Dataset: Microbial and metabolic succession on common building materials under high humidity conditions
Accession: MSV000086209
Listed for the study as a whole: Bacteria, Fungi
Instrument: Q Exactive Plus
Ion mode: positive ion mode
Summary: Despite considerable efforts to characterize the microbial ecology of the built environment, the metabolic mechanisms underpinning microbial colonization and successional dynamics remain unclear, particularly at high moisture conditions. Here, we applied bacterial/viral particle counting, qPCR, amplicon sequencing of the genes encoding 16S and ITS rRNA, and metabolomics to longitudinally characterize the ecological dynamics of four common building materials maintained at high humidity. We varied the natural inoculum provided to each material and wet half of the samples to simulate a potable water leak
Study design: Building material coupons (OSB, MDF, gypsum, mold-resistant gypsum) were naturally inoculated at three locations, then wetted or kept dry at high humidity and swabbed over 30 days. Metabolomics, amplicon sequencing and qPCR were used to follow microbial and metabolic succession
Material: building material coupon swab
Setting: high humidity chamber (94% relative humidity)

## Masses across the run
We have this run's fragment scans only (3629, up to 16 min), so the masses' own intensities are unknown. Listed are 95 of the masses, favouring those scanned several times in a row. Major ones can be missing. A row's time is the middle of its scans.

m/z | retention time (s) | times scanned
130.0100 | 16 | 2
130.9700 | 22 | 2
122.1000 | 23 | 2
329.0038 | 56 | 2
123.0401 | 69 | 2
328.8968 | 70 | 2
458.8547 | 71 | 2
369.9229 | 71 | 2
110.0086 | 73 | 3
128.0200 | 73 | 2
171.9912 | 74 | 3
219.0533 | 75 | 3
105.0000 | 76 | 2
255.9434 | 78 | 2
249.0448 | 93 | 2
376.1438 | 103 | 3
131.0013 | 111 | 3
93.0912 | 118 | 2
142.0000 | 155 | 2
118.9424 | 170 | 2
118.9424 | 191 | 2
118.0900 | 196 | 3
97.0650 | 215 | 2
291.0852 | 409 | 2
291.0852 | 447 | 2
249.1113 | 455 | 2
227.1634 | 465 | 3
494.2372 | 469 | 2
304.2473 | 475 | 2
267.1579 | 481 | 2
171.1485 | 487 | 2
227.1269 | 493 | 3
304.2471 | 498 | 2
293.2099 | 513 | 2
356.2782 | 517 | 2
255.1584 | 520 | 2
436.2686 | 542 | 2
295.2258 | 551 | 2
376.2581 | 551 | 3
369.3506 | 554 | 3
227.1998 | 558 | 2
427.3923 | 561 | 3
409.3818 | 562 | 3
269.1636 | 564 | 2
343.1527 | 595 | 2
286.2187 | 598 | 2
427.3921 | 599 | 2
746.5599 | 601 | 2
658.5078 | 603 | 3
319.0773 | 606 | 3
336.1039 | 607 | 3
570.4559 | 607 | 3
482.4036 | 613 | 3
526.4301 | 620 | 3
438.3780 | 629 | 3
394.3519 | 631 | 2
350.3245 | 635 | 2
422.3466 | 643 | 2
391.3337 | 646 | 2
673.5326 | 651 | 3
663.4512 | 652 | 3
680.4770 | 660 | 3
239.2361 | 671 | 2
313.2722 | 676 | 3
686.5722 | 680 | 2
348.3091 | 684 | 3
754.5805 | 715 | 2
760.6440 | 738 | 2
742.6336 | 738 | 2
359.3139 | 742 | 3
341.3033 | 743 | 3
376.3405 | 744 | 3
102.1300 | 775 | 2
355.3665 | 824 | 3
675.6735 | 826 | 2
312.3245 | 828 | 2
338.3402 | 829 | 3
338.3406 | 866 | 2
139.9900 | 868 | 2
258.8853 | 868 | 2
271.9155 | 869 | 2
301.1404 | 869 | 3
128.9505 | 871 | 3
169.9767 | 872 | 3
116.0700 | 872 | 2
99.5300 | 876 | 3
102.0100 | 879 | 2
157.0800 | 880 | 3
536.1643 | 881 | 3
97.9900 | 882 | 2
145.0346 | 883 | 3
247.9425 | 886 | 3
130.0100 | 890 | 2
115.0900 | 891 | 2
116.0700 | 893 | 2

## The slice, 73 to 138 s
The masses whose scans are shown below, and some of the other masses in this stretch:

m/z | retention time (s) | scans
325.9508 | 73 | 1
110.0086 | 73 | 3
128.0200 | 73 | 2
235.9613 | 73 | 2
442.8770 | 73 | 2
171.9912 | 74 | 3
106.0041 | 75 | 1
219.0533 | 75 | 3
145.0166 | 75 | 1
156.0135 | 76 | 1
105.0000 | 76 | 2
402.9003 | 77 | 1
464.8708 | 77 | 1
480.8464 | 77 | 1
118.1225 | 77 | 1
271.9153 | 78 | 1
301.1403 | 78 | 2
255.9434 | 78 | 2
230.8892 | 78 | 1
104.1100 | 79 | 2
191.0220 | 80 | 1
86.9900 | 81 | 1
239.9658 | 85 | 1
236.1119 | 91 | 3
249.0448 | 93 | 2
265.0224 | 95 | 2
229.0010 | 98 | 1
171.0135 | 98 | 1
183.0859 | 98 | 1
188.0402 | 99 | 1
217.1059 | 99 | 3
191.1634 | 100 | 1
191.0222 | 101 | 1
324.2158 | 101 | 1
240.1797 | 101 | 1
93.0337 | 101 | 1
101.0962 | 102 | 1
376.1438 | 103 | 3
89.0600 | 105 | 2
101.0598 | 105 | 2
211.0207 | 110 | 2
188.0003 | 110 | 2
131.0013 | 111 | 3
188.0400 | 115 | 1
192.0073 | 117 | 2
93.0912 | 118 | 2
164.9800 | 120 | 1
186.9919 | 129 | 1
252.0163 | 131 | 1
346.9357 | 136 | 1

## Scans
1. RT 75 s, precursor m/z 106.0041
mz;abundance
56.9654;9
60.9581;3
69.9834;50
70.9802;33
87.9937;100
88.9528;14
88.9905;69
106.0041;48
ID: Mass differences fit H2O to 87.9937, 2 H2O to 69.9834.

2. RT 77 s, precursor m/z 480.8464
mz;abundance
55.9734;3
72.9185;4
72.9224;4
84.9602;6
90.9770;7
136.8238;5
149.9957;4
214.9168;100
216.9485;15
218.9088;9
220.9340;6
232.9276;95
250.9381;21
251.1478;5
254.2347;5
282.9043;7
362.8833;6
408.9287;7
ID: Likely inorganic or metal-containing ion.

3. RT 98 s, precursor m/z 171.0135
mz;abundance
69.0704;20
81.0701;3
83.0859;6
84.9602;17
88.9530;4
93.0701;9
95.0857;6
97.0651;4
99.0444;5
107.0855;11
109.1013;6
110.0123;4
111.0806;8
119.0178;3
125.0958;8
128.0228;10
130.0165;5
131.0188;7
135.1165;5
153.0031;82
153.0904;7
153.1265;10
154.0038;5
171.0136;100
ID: Mass differences fit H2O to 153.0031.

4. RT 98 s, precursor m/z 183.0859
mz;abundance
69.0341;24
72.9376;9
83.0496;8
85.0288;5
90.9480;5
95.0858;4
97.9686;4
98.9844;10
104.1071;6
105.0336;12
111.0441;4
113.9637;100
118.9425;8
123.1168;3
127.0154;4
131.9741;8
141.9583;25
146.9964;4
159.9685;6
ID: The ion is C6H15O6+. Some main peaks are unassigned, so the spectrum may be mixed.

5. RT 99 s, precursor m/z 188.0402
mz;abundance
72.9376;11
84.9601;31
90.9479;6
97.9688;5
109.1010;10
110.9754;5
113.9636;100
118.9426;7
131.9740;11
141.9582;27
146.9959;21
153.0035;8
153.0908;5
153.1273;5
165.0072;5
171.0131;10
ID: Mass differences fit NH3 to 171.0131.

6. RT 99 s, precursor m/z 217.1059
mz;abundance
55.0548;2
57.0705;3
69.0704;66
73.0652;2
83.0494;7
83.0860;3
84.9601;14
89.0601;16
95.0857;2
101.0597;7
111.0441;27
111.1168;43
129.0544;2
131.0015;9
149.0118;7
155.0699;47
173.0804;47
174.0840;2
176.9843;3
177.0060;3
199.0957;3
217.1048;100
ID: Ranked ion formulas (unconfirmed): C10H17O5+, score 0.80; C9H14N4NaO+, score 0.20. If right, neutral C10H16O5, [M+H]+. If C10H17O5+: fragments: 199.0957 C10H15O4+, 173.0804 C8H13O4+, 155.0699 C8H11O3+, 111.1168 C8H15+, 111.0441 C6H7O2+, 101.0597 C5H9O2+, 89.0601 C4H9O2+, 83.0860 C6H11+, 83.0494 C5H7O+, 69.0704 C5H9+, 57.0705 C4H9+. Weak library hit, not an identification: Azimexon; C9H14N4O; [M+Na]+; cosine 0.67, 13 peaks.

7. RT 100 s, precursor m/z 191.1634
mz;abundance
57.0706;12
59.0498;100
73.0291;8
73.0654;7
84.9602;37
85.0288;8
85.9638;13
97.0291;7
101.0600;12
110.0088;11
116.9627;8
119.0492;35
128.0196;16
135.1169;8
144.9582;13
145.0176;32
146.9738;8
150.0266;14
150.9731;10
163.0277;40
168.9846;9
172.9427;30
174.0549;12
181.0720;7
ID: Tentative composition C10H23O3+. Some main peaks are unassigned, so the spectrum may be mixed.

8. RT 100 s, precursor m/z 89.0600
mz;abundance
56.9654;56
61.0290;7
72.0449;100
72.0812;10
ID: The ion is C4H9O2+. This scan alone may not settle the call. Some main peaks are unassigned, so the spectrum may be mixed.

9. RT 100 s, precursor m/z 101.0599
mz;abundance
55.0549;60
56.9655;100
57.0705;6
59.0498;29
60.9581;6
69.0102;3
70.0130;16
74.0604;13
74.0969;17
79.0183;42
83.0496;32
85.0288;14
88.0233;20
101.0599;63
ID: The ion is C5H9O2+. This scan alone may not settle the call.

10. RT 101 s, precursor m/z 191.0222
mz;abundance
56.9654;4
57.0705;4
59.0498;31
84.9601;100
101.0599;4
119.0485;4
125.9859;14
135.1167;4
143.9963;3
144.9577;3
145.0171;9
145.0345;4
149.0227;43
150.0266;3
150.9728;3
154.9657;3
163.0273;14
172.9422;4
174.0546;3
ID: Likely calcium adduct ion: CaC5H11O5+.

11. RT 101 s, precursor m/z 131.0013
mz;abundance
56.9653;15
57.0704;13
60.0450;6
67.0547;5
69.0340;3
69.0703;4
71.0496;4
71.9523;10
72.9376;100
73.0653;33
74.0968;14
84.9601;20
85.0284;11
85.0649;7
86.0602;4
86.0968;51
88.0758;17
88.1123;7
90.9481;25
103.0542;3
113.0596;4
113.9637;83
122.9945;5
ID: Mass differences fit C2H6O to 84.9601.

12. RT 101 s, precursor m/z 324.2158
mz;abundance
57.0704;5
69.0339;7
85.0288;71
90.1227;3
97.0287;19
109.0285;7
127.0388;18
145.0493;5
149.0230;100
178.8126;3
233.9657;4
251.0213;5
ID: Ion C18H30NO4+, likely [M+NH4]+ of C18H26O4; structure open. This scan alone may not settle the call.
Fragment ions:
- m/z 149.0230 C8H5O3+
- m/z 145.0493 C6H9O4+
- m/z 127.0388 C6H7O3+
- m/z 109.0285 C6H5O2+
- m/z 97.0287 C5H5O2+
- m/z 85.0288 C4H5O2+
- m/z 69.0339 C4H5O+
- m/z 57.0704 C4H9+

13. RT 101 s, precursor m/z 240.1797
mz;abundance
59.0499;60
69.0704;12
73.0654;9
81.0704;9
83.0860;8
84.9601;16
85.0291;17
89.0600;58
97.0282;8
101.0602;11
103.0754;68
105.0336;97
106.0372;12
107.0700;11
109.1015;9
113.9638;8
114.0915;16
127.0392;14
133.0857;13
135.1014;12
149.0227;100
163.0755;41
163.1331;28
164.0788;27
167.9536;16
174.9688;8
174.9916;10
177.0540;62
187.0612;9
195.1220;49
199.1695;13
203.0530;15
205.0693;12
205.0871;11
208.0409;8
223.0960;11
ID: The ion is C10H26NO5+.

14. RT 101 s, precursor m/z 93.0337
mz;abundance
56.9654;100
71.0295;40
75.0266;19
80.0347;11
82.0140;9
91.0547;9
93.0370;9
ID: Tentative composition C6H5O+. This ion alone may not settle the call. Some main peaks are unassigned, so the spectrum may be mixed.

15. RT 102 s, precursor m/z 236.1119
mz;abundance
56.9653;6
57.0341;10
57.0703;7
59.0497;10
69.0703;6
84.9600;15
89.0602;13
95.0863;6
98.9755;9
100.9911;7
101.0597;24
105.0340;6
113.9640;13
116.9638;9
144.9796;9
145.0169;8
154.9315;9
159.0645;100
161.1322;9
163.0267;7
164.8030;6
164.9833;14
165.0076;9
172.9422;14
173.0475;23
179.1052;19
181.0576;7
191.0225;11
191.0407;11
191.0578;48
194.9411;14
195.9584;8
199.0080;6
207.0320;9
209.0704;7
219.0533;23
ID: [M+NH4]+ of C9H14O6; best candidate, uncertain: triacetin, CC(=O)OCC(COC(C)=O)OC(C)=O.

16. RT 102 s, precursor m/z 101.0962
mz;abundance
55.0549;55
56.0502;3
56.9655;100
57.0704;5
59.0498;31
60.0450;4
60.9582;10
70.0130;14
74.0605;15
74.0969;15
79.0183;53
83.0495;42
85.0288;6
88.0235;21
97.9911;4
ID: Tentative composition C6H13O+. This scan alone may not settle the call. Some main peaks are unassigned, so the spectrum may be mixed.

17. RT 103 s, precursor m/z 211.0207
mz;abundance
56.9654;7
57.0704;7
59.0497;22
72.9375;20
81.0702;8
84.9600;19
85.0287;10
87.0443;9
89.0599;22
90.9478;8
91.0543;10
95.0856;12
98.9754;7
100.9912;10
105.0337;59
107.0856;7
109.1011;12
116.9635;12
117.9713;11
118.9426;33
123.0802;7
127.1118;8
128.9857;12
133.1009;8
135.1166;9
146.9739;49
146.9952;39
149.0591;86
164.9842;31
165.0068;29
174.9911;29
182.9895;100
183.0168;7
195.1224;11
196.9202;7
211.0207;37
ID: Mass differences fit C2H4 to 182.9895. Small ions: 87.0443 C4H7O2+, 85.0287 C4H5O2+, 59.0497 C3H7O+.

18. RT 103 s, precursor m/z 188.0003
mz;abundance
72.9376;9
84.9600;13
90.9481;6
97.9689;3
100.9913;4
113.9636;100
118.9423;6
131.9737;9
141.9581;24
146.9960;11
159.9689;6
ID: Likely inorganic or metal-containing ion.

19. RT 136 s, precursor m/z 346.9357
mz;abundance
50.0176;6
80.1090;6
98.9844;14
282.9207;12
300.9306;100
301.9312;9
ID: Likely inorganic or metal-containing ion.

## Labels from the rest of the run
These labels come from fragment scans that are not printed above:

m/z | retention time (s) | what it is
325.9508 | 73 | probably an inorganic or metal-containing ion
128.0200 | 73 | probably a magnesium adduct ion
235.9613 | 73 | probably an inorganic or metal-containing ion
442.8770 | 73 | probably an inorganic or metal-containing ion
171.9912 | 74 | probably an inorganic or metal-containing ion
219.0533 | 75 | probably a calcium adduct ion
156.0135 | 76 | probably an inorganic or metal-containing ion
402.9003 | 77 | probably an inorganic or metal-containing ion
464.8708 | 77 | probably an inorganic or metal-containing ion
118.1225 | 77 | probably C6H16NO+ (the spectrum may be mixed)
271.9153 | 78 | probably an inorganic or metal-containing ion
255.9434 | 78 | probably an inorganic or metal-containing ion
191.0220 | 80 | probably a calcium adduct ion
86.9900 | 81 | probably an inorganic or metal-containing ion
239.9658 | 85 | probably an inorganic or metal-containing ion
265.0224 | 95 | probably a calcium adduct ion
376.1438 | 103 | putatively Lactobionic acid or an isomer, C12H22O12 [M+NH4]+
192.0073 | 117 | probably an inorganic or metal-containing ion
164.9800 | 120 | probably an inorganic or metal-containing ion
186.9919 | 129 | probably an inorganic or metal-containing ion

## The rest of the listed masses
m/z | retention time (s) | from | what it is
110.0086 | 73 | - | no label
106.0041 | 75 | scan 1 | no label
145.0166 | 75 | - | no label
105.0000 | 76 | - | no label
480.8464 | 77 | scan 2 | probably an inorganic or metal-containing ion
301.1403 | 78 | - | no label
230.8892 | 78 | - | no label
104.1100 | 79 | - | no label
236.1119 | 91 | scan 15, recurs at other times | tentatively triacetin, C9H14O6 [M+NH4]+ (perhaps background, or a peak's tail)
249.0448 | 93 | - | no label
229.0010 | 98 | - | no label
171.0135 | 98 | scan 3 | no label
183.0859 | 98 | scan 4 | probably C6H15O6+ (the spectrum may be mixed)
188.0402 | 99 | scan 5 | no label
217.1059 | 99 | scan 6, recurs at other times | no label (perhaps background, or a peak's tail)
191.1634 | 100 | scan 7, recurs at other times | tentatively C10H23O3+ (the spectrum may be mixed) (perhaps background, or a peak's tail)
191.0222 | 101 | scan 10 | probably a calcium adduct ion
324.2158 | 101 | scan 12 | probably C18H26O4 [M+NH4]+
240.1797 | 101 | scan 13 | probably C10H26NO5+
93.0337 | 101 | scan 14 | tentatively C6H5O+ (the spectrum may be mixed)
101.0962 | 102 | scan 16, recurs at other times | tentatively C6H13O+ (the spectrum may be mixed) (perhaps background, or a peak's tail)
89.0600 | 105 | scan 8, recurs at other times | probably C4H9O2+ (the spectrum may be mixed) (perhaps background, or a peak's tail)
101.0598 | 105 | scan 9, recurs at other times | probably C5H9O2+ (perhaps background, or a peak's tail)
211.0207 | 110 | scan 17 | no label
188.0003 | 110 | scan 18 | probably an inorganic or metal-containing ion
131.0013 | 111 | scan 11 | no label
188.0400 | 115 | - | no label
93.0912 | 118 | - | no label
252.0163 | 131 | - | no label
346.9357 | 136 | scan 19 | probably an inorganic or metal-containing ion